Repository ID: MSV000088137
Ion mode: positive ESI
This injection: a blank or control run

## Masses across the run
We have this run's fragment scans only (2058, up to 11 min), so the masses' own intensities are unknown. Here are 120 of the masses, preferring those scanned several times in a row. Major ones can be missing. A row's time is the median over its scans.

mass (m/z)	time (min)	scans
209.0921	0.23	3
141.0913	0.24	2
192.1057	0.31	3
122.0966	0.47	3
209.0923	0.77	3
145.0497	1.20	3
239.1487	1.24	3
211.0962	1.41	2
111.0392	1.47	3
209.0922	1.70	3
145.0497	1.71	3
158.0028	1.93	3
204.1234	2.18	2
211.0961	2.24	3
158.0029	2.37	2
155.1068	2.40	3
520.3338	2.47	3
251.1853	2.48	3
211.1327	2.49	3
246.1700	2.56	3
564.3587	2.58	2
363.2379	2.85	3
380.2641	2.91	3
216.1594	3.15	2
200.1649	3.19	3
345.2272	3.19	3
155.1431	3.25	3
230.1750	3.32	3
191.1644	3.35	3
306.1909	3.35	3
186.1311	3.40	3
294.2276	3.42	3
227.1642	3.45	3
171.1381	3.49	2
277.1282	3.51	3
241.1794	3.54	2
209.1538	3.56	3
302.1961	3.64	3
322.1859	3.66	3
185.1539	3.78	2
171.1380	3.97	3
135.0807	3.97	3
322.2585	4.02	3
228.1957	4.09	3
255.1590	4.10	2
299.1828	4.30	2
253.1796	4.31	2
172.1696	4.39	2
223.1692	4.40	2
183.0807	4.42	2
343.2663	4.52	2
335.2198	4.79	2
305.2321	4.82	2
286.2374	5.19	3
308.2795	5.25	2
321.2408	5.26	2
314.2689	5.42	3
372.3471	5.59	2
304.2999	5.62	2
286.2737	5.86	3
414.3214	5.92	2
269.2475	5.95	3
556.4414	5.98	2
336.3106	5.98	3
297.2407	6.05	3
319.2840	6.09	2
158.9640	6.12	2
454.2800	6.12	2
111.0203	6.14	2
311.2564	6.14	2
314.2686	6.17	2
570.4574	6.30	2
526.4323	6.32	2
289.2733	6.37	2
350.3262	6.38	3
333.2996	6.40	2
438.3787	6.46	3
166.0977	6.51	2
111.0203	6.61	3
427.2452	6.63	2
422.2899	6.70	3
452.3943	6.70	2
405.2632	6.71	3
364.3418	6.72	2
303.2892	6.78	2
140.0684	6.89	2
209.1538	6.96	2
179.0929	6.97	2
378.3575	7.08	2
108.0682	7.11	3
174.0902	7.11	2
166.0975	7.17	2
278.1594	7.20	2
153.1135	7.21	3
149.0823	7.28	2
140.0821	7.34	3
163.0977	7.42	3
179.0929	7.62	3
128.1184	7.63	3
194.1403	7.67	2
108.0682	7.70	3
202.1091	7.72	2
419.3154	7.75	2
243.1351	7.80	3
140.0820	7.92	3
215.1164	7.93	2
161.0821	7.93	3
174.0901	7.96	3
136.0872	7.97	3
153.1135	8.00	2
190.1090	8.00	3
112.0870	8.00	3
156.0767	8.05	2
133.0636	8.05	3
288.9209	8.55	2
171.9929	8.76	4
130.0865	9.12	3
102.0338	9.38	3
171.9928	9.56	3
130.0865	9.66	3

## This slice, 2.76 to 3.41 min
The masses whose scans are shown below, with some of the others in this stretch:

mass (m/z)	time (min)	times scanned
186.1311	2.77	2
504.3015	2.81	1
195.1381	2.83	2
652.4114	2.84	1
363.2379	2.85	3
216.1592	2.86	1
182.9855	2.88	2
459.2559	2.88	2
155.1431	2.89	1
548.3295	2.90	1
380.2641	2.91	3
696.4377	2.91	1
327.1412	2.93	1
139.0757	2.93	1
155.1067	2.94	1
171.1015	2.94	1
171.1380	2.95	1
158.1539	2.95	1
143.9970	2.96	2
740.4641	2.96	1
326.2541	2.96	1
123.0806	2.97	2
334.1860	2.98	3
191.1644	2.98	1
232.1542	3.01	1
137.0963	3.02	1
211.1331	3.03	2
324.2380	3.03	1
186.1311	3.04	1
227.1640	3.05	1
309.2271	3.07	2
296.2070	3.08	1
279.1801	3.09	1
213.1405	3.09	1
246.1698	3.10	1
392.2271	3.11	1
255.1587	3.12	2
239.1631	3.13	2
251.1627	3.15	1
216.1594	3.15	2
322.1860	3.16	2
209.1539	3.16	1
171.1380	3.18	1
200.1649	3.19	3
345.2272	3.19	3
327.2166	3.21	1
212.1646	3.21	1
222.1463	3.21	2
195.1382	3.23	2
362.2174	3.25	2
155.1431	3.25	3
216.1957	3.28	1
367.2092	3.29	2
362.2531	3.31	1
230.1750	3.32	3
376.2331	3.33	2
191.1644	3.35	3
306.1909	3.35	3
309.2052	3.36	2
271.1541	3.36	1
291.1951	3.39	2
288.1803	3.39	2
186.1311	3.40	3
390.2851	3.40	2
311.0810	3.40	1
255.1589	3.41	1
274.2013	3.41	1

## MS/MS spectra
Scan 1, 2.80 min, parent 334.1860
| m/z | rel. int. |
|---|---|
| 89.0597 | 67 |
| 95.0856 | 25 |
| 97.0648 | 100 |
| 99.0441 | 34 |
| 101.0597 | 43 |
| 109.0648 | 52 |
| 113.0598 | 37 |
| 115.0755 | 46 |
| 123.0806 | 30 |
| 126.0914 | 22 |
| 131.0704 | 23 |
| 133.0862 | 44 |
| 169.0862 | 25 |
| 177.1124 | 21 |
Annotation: The ion is C15H28NO7+.
Fragment ions: 89.0597: C4H9O2+; 95.0856: C7H11+; 97.0648: C6H9O+; 99.0441: C5H7O2+; 101.0597: C5H9O2+; 109.0648: C7H9O+; 113.0598: C6H9O2+; 115.0755: C6H11O2+; 131.0704: C6H11O3+; 133.0862: C6H13O3+; 169.0862: C9H13O3+; 177.1124: C8H17O4+

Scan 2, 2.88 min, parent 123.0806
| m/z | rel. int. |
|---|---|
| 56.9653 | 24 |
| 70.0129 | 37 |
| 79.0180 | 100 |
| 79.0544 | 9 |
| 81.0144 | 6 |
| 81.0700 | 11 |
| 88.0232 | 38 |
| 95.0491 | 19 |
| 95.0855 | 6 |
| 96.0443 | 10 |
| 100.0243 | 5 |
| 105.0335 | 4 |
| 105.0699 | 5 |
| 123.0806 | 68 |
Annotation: C8H11O+; most likely C8H10O as [M+H]+. No structure assigned.
Fragment ions: 79.0180: C5H3O+ (C3H8 lost); 79.0544: C6H7+ (C2H4O lost); 81.0700: C6H9+ (C2H2O lost); 95.0491: C6H7O+ (C2H4 lost); 95.0855: C7H11+ (CO lost); 105.0699: C8H9+ (H2O lost)

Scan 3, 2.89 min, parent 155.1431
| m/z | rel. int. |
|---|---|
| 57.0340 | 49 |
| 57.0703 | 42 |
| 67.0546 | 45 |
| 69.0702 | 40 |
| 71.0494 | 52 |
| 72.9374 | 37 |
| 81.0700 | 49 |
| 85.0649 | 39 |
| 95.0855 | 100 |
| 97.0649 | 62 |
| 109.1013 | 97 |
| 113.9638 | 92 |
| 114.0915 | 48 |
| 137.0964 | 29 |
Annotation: Losses from the precursor: C2H6O to 109.1013. By mass alone: 109.1013 C8H13+, 97.0649 C6H9O+, 95.0855 C7H11+, 85.0649 C5H9O+, 81.0700 C6H9+, 71.0494 C4H7O+, 69.0702 C5H9+, 67.0546 C5H7+, 57.0703 C4H9+, 57.0340 C3H5O+. No formula scored well. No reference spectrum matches.

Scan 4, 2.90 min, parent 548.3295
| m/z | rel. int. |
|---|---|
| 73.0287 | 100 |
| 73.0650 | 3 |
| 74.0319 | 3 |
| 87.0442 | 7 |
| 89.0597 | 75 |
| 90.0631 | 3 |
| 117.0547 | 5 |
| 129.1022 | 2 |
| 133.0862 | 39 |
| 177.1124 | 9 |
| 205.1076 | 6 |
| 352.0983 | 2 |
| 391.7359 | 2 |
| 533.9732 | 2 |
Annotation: C23H50NO13+; most likely C23H46O13 as [M+NH4]+. No structure assigned.
Ranked candidates for C23H46O13 [M+NH4]+: O=COCCOCCOCCOCCOCCOCCOCCOCCOCCOCCOCCO (in silico): 20%; not listed: 80%
Fragment ions: 73.0287: C3H5O2+; 87.0442: C4H7O2+; 89.0597: C4H9O2+; 117.0547: C5H9O3+; 133.0862: C6H13O3+; 177.1124: C8H17O4+; 205.1076: C9H17O5+

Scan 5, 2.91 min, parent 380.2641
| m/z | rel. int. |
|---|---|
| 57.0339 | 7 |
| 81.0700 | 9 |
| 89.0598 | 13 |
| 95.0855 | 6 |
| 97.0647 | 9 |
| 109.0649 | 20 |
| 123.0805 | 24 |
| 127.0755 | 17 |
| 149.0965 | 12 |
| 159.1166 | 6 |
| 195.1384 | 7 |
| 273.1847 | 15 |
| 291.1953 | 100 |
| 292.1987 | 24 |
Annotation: C18H38NO7+; most likely C18H34O7 as [M+NH4]+. No structure assigned.
Fragment ions: 57.0339: C3H5O+; 81.0700: C6H9+; 89.0598: C4H9O2+; 95.0855: C7H11+; 97.0647: C6H9O+; 109.0649: C7H9O+; 127.0755: C7H11O2+; 149.0965: C10H13O+; 159.1166: C12H15+; 195.1384: C12H19O2+; 291.1953: C18H27O3+

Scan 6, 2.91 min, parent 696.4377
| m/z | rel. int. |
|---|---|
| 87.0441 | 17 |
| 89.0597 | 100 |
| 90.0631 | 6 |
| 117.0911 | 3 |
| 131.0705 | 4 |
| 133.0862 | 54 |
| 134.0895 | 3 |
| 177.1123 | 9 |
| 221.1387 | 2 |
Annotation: Likely HO-PEG15-OH, OCCOCCOCCOCCOCCOCCOCCOCCOCCOCCOCCOCCOCCOCCOCCO (C30H62O16, [M+NH4]+). Likely class: Organooxygen compounds.
Ranked candidates for C30H62O16 [M+NH4]+: HO-PEG15-OH, OCCOCCOCCOCCOCCOCCOCCOCCOCCOCCOCCOCCOCCOCCOCCO: 88%; not listed: 12%
Fragment ions: 87.0441: C4H7O2+; 89.0597: C4H9O2+ from *CCOCCO; 133.0862: C6H13O3+ from *CCOCCOCCO; 177.1123: C8H17O4+ from *CCOCCOCCOCCO

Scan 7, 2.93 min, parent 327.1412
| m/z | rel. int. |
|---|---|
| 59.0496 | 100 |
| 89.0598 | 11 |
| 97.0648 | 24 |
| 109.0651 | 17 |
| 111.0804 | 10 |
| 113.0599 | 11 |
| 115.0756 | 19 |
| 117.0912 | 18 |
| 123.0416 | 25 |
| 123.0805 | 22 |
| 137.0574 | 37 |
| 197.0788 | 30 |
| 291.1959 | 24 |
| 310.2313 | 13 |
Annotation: Ion formula probably C14H24NaO7+. This spectrum alone may not be enough to confirm it.
Fragment ions: 59.0496: C3H7O+; 89.0598: C4H9O2+; 97.0648: C6H9O+; 109.0651: C7H9O+; 111.0804: C7H11O+; 113.0599: C6H9O2+; 115.0756: C6H11O2+; 117.0912: C6H13O2+; 123.0416: C5H8NaO2+; 137.0574: C6H10NaO2+; 197.0788: C8H14NaO4+

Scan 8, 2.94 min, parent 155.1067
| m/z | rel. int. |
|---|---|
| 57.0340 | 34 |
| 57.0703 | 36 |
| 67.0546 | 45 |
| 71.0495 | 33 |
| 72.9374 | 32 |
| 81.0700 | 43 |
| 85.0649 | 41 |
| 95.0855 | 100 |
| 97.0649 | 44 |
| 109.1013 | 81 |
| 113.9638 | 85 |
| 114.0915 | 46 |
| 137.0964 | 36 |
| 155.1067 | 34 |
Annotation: Losses from the precursor: H2O to 137.0964, CH2O2 to 109.1013, C2H4O2 to 95.0855. By mass alone: 137.0964 C9H13O+, 114.0915 C6H12NO+, 109.1013 C8H13+, 97.0649 C6H9O+, 95.0855 C7H11+, 85.0649 C5H9O+, 81.0700 C6H9+, 71.0495 C4H7O+, 67.0546 C5H7+, 57.0703 C4H9+, 57.0340 C3H5O+. No formula scored well. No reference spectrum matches.

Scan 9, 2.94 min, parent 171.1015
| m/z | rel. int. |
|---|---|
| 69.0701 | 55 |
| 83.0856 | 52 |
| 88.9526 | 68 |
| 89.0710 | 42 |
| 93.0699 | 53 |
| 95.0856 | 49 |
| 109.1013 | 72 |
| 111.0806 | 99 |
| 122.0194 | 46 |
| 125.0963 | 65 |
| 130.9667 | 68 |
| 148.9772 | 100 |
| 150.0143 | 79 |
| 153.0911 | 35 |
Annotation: C9H15O3+; most likely C9H14O3 as [M+H]+. No structure assigned.
Fragment ions: 69.0701: C5H9+; 83.0856: C6H11+ (C3H4O3 lost); 93.0699: C7H9+ (C2H6O3 lost); 95.0856: C7H11+ (C2H4O3 lost); 109.1013: C8H13+ (CH2O3 lost); 111.0806: C7H11O+ (C2H4O2 lost); 125.0963: C8H13O+ (CH2O2 lost); 153.0911: C9H13O2+ (H2O lost)

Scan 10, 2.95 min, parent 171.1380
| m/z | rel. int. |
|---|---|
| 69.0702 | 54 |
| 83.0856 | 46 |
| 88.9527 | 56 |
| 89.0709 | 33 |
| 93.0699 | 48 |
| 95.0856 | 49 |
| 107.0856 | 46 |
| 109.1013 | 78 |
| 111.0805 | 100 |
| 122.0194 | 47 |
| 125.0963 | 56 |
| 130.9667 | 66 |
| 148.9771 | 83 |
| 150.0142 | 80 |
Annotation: C10H19O2+; most likely C10H18O2 as [M+H]+. No structure assigned.
Fragment ions: 69.0702: C5H9+; 83.0856: C6H11+ (C4H8O2 lost); 93.0699: C7H9+; 95.0856: C7H11+ (C3H8O2 lost); 107.0856: C8H11+; 109.1013: C8H13+ (C2H6O2 lost); 111.0805: C7H11O+ (C3H8O lost); 125.0963: C8H13O+ (C2H6O lost)

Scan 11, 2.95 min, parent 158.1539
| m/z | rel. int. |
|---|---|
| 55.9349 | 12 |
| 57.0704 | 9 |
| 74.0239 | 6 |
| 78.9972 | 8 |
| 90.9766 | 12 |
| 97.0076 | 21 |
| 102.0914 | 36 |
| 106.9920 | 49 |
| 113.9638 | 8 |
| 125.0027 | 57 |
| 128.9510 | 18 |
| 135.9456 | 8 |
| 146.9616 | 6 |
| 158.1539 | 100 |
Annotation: Ion formula probably C9H20NO+. Some main peaks are unassigned, so the spectrum may be mixed.

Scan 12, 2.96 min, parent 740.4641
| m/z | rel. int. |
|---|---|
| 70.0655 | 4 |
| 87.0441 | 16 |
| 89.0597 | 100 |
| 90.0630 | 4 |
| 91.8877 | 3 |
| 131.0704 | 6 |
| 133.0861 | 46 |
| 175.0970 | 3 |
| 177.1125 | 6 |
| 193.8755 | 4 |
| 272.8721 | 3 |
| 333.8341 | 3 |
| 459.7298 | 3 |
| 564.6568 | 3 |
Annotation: Likely HO-PEG16-OH, OCCOCCOCCOCCOCCOCCOCCOCCOCCOCCOCCOCCOCCOCCOCCOCCO (C32H66O17, [M+NH4]+). Likely class: Organooxygen compounds.
Ranked candidates for C32H66O17 [M+NH4]+: HO-PEG16-OH, OCCOCCOCCOCCOCCOCCOCCOCCOCCOCCOCCOCCOCCOCCOCCOCCO: 82%; not listed: 18%
Fragment ions: 87.0441: C4H7O2+; 89.0597: C4H9O2+ from *CCOCCO; 131.0704: C6H11O3+; 133.0861: C6H13O3+ from *CCOCCOCCO; 177.1125: C8H17O4+ from *CCOCCOCCOCCO

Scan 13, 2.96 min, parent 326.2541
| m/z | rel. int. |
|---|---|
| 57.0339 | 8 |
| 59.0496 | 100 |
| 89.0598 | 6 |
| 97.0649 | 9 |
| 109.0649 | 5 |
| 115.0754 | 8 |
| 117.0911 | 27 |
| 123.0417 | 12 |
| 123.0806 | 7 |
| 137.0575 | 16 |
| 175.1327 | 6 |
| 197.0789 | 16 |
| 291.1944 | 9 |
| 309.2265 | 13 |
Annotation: [M+NH4]+ of C15H32O6; a weak lead is PPG (5), CC(O)COC(C)COC(C)COC(C)COC(C)CO or something close to it.
Ranked candidates for C15H32O6 [M+NH4]+: PPG (5), CC(O)COC(C)COC(C)COC(C)COC(C)CO: 43%; CC(O)COC(C)COCC(C)OCC(C)OCC(C)O: 6%; not listed: 51%
Fragment ions: 57.0339: C3H5O+; 59.0496: C3H7O+; 89.0598: C4H9O2+; 97.0649: C6H9O+; 109.0649: C7H9O+; 115.0754: C6H11O2+; 117.0911: C6H13O2+; 175.1327: C9H19O3+; 309.2265: C15H33O6+ (NH3 lost)

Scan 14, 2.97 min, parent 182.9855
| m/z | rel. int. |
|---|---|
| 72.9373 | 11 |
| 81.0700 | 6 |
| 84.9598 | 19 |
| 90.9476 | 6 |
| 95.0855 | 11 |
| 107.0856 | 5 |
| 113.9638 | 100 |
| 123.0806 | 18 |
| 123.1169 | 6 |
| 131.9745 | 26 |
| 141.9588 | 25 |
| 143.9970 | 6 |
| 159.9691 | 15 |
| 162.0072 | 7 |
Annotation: Reads as inorganic or metal-containing ion.

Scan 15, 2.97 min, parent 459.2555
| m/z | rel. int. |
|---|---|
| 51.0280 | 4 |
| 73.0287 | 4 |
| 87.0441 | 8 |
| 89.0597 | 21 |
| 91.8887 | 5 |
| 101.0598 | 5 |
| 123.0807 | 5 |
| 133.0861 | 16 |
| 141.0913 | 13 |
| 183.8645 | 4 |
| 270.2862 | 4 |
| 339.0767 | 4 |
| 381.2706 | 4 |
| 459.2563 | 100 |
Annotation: By mass alone: 141.0913 C8H13O2+, 133.0861 C6H13O3+, 101.0598 C5H9O2+, 89.0597 C4H9O2+, 87.0441 C4H7O2+, 73.0287 C3H5O2+. Formula candidates: C21H40NaO9+, score 0.12. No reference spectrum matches.

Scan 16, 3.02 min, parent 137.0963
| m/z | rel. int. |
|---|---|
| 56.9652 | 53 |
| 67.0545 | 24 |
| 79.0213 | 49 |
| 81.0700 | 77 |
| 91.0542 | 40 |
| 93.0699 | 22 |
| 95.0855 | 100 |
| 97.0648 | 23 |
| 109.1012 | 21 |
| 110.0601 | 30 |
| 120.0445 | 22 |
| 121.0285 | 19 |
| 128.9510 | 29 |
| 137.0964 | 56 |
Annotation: The ion is C9H13O+. A better scan would help confirm this.
Ranked candidates for C9H12O [M+H]+: Mesitol, Cc1cc(C)c(O)c(C)c1: 8%; 2,3,6-Trimethylphenol, Cc1ccc(C)c(O)c1C: 4%; not listed: 88%
Fragment ions: 67.0545: C5H7+ (C4H6O lost); 81.0700: C6H9+ (C3H4O lost); 91.0542: C7H7+ (C2H6O lost); 93.0699: C7H9+ (C2H4O lost); 95.0855: C7H11+ (C2H2O lost); 97.0648: C6H9O+ (C3H4 lost); 109.1012: C8H13+ (CO lost); 137.0964: precursor

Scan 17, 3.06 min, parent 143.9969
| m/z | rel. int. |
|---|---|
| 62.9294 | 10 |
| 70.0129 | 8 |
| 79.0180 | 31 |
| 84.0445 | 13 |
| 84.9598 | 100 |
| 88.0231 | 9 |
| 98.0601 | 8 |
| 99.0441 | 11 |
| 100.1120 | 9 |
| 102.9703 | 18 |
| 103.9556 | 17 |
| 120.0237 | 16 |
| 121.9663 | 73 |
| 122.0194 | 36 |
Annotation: By mass alone: 79.0180 C5H3O+. No formula scored well. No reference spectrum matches.

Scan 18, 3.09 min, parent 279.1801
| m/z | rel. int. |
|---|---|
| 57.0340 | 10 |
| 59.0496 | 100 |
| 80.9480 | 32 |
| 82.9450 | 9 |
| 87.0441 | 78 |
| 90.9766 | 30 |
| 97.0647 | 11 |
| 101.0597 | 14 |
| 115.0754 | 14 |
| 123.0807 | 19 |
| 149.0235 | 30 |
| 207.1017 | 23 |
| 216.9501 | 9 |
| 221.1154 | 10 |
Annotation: C13H27O6+; most likely C13H26O6 as [M+H]+. No structure assigned.
Fragment ions: 57.0340: C3H5O+; 59.0496: C3H7O+; 87.0441: C4H7O2+; 97.0647: C6H9O+; 101.0597: C5H9O2+; 115.0754: C6H11O2+

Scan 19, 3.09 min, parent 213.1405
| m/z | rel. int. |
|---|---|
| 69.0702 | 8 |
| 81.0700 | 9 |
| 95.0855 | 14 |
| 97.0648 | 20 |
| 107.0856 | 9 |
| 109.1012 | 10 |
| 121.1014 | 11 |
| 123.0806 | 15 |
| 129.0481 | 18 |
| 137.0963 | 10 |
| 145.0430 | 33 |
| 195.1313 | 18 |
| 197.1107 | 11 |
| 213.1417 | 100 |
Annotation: Losses from the precursor: H2O to 195.1313. By mass alone: 121.1014 C9H13+, 109.1012 C8H13+, 107.0856 C8H11+, 95.0855 C7H11+, 81.0700 C6H9+, 69.0702 C5H9+. No formula scored well. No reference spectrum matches.

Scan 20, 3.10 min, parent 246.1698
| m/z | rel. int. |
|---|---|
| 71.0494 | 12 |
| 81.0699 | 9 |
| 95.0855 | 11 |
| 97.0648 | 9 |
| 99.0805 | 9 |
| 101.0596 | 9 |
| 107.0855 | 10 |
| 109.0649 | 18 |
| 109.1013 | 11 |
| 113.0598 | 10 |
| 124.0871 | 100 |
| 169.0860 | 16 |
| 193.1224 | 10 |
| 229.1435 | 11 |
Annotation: C12H24NO4+; most likely C12H20O4 as [M+NH4]+. No structure assigned.

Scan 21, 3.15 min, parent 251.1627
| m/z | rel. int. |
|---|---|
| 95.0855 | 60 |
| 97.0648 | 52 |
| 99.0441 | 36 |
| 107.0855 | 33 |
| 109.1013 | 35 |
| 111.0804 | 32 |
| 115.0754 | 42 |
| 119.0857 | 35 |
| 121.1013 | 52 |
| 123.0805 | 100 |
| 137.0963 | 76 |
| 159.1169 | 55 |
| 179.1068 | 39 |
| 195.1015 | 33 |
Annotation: Losses from the precursor: C4H8 to 195.1015. By mass alone: 159.1169 C12H15+, 137.0963 C9H13O+, 121.1013 C9H13+, 119.0857 C9H11+, 115.0754 C6H11O2+, 111.0804 C7H11O+, 109.1013 C8H13+, 107.0855 C8H11+, 99.0441 C5H7O2+, 97.0648 C6H9O+, 95.0855 C7H11+. No formula scored well. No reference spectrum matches.

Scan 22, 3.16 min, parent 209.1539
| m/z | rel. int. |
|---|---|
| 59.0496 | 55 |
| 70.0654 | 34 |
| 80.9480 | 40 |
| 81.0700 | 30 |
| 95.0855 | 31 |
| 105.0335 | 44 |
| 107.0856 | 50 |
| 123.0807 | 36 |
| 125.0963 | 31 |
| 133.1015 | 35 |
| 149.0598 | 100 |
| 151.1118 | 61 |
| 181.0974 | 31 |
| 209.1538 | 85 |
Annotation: By mass alone: 151.1118 C10H15O+, 133.1015 C10H13+, 125.0963 C8H13O+, 107.0856 C8H11+, 95.0855 C7H11+, 81.0700 C6H9+, 59.0496 C3H7O+. No formula scored well. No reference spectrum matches.

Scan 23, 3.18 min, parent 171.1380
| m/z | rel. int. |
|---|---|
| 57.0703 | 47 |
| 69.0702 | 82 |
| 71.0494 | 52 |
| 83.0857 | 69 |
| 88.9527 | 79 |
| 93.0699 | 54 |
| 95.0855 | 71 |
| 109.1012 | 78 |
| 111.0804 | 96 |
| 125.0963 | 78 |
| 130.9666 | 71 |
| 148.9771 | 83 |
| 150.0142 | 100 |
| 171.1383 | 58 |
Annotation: C10H19O2+; most likely C10H18O2 as [M+H]+. No structure assigned.
Fragment ions: 57.0703: C4H9+; 69.0702: C5H9+; 71.0494: C4H7O+; 83.0857: C6H11+ (C4H8O2 lost); 93.0699: C7H9+; 95.0855: C7H11+ (C3H8O2 lost); 109.1012: C8H13+ (C2H6O2 lost); 111.0804: C7H11O+ (C3H8O lost); 125.0963: C8H13O+ (C2H6O lost); 171.1383: precursor

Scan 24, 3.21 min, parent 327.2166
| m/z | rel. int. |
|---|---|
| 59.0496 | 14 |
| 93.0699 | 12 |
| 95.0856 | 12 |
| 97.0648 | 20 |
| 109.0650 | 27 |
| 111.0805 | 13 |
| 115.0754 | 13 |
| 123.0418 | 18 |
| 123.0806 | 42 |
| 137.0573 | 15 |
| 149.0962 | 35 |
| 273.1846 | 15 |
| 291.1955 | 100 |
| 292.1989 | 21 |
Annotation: C18H31O5+; most likely C18H30O5 as [M+H]+. No structure assigned.
Fragment ions: 59.0496: C3H7O+; 93.0699: C7H9+; 95.0856: C7H11+; 97.0648: C6H9O+; 109.0650: C7H9O+; 111.0805: C7H11O+; 115.0754: C6H11O2+; 149.0962: C10H13O+; 273.1846: C18H25O2+ (3 H2O lost); 291.1955: C18H27O3+ (2 H2O lost)

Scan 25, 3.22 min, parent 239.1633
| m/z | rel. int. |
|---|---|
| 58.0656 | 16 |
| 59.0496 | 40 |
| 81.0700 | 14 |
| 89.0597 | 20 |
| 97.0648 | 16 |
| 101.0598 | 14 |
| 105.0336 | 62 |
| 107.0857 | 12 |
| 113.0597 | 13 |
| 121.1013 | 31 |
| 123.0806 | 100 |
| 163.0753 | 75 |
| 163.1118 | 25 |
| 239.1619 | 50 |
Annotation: Ion formula probably C14H23O3+.
Ranked candidates for C14H22O3 [M+H]+: 2-[(3S,4R)-4-methyl-2-oxo-3-(3-oxobutyl)cyclohexyl]propanal, CC(=O)CCC1C(=O)C(C(C)C=O)CCC1C: 10%; 2,6-dimethyl-2,6-bis(2-oxopropyl)cyclohexan-1-one, CC(=O)CC1(C)CCCC(C)(CC(C)=O)C1=O: 6%; not listed: 84%
Fragment ions: 59.0496: C3H7O+; 81.0700: C6H9+; 97.0648: C6H9O+; 101.0598: C5H9O2+; 105.0336: C7H5O+; 107.0857: C8H11+; 113.0597: C6H9O2+; 121.1013: C9H13+; 163.1118: C11H15O+ (C3H8O2 lost); 239.1619: precursor

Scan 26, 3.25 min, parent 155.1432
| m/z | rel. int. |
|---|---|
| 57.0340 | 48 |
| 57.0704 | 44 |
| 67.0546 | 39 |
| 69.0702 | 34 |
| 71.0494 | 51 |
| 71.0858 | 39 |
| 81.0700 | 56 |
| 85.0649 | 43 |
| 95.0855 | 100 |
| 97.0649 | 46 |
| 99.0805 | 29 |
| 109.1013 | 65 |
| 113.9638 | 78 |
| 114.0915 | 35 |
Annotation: Losses from the precursor: C2H6O to 109.1013, C4H8 to 99.0805. By mass alone: 109.1013 C8H13+, 99.0805 C6H11O+, 97.0649 C6H9O+, 95.0855 C7H11+, 85.0649 C5H9O+, 81.0700 C6H9+, 71.0858 C5H11+, 71.0494 C4H7O+, 69.0702 C5H9+, 67.0546 C5H7+, 57.0704 C4H9+, 57.0340 C3H5O+. No formula scored well. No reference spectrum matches.

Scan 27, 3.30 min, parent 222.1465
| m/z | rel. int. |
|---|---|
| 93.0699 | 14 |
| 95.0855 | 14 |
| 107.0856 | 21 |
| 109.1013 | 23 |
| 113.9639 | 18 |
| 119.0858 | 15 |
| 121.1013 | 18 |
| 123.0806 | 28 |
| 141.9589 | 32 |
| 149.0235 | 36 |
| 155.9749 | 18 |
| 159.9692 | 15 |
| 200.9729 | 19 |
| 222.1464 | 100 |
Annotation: The ion is C11H21NNaO2+. This ion alone may not settle the call.
Fragment ions: 93.0699: C7H9+; 95.0855: C7H11+; 107.0856: C8H11+; 109.1013: C8H13+; 119.0858: C9H11+; 121.1013: C9H13+; 222.1464: precursor

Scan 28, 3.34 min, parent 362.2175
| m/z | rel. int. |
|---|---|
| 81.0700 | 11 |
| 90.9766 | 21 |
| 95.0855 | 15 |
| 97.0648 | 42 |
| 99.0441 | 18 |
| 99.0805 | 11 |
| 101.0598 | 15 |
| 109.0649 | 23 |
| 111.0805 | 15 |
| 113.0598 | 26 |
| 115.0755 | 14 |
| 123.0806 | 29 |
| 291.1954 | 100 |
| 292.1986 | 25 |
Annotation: C17H32NO7+; most likely C17H28O7 as [M+NH4]+. No structure assigned. A better scan would help confirm this.
Fragment ions: 81.0700: C6H9+; 95.0855: C7H11+; 97.0648: C6H9O+; 99.0441: C5H7O2+; 99.0805: C6H11O+; 101.0598: C5H9O2+; 109.0649: C7H9O+; 111.0805: C7H11O+; 113.0598: C6H9O2+; 115.0755: C6H11O2+

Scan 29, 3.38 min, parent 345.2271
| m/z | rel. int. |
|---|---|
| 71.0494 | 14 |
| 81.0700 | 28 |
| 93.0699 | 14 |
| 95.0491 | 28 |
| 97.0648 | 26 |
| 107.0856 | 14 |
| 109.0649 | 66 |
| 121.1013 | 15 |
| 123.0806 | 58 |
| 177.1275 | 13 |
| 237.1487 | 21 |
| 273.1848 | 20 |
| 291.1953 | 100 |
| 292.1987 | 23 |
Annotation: [M+H]+ of C18H32O6; a weak lead is delta14-9-PhytoF, CCC(O)C=CC(O)C1CC(O)C(CCCCCCCC(=O)O)O1 or something close to it.
Ranked candidates for C18H32O6 [M+H]+: delta14-9-PhytoF, CCC(O)C=CC(O)C1CC(O)C(CCCCCCCC(=O)O)O1: 10%; delta14-10-PhytoF, CCC(O)C=CC1OC(C(O)CCCCCCCC(=O)O)CC1O: 5%; FA 18:2+4O, CCC(O)C1CC(O)C(C=CC(O)CCCCCCCC(=O)O)O1: 4%; delta10-13-PhytoF, CCC1OC(C(O)C=CC(O)CCCCCCCC(=O)O)CC1O: 3%; not listed: 78%
Fragment ions: 71.0494: C4H7O+; 81.0700: C6H9+; 93.0699: C7H9+; 95.0491: C6H7O+; 97.0648: C6H9O+; 107.0856: C8H11+; 109.0649: C7H9O+; 121.1013: C9H13+; 177.1275: C12H17O+; 273.1848: C18H25O2+; 291.1953: C18H27O3+ (3 H2O lost)

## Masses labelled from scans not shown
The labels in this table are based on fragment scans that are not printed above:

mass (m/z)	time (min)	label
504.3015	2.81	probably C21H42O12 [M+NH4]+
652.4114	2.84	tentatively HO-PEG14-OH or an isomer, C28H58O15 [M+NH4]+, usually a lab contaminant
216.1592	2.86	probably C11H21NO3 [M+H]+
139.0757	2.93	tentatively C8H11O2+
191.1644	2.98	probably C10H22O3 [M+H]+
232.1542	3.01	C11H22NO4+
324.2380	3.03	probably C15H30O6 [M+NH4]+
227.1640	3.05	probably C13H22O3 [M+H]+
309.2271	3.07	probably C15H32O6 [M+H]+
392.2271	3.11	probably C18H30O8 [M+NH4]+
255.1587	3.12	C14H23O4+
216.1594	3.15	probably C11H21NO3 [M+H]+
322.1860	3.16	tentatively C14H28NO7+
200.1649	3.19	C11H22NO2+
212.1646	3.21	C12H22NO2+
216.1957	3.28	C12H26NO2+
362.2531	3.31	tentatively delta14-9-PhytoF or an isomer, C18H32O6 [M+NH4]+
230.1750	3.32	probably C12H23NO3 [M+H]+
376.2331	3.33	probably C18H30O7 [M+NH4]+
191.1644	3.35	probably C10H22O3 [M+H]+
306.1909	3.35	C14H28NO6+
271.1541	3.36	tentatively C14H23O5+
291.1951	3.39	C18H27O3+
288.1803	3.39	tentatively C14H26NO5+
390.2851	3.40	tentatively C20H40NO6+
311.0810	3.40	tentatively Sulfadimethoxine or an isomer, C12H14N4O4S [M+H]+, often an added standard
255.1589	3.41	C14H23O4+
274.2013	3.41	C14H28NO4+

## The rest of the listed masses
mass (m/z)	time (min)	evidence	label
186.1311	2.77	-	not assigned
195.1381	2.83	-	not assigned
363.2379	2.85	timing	probably [M+H]+ of the molecule that gives 380.2641 (C18H34O7)
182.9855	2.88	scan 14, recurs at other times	probably an inorganic or metal-containing ion (perhaps background, or a peak's tail)
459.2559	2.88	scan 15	not assigned
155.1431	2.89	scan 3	not assigned
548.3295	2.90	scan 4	probably C23H46O13 [M+NH4]+
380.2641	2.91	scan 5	probably C18H34O7 [M+NH4]+
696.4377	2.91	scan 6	likely HO-PEG15-OH, C30H62O16 [M+NH4]+, usually a lab contaminant
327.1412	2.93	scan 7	tentatively C14H24NaO7+
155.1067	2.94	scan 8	not assigned
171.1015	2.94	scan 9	probably C9H14O3 [M+H]+
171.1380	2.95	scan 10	probably C10H18O2 [M+H]+
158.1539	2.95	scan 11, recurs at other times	tentatively C9H20NO+ (the spectrum may be mixed) (perhaps background, or a peak's tail)
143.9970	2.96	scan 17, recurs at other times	not assigned (perhaps background, or a peak's tail)
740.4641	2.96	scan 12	likely HO-PEG16-OH, C32H66O17 [M+NH4]+, usually a lab contaminant
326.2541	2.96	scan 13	tentatively PPG (5) or an isomer, C15H32O6 [M+NH4]+, usually a lab contaminant
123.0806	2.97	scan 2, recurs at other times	probably C8H10O [M+H]+ (perhaps background, or a peak's tail)
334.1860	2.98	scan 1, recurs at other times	C15H28NO7+ (perhaps background, or a peak's tail)
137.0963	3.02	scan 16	probably C9H13O+
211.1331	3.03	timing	probably [M+H-H2O]+ of the molecule that gives 246.1698 (C12H20O4)
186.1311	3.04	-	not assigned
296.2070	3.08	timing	probably [M+NH4]+ of the molecule that gives 279.1801 (C13H26O6)
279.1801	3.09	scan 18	probably C13H26O6 [M+H]+
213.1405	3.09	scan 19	not assigned
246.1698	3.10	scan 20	probably C12H20O4 [M+NH4]+
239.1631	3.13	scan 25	tentatively C14H23O3+
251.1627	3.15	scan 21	not assigned
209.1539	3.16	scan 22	not assigned
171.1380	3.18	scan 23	probably C10H18O2 [M+H]+
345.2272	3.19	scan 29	tentatively delta14-9-PhytoF or an isomer, C18H32O6 [M+H]+
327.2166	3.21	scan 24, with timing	probably [M+H-H2O]+ of the molecule that gives 345.2272 (tentatively delta14-9-PhytoF or an isomer)
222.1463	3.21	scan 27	probably C11H21NNaO2+
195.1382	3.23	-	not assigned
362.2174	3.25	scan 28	probably C17H28O7 [M+NH4]+
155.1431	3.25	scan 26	not assigned
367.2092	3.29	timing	probably [M+Na]+ of the molecule that gives 362.2531 (tentatively delta14-9-PhytoF or an isomer)
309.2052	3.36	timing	probably [M+H-2H2O]+ of the molecule that gives 362.2531 (tentatively delta14-9-PhytoF or an isomer)
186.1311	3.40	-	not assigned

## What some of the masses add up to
- At 2.91 min, 2 masses probably come from one molecule, C18H34O7: 380.2641 [M+NH4]+ and 363.2379 [M+H]+.
- At 3.09 min, 2 masses probably come from one molecule, C13H26O6: 279.1801 [M+H]+ and 296.2070 [M+NH4]+.
- At 3.10 min, 2 masses probably come from one molecule, C12H20O4: 246.1698 [M+NH4]+ and 211.1331 [M+H-H2O]+.
- At 3.19 min, 2 masses probably come from one molecule, tentatively delta14-9-PhytoF or an isomer (C18H32O6): 345.2272 [M+H]+ and 327.2166 [M+H-H2O]+.
- At 3.31 min, 3 masses probably come from one molecule, tentatively delta14-9-PhytoF or an isomer (C18H32O6): 362.2531 [M+NH4]+, 367.2092 [M+Na]+ and 309.2052 [M+H-2H2O]+.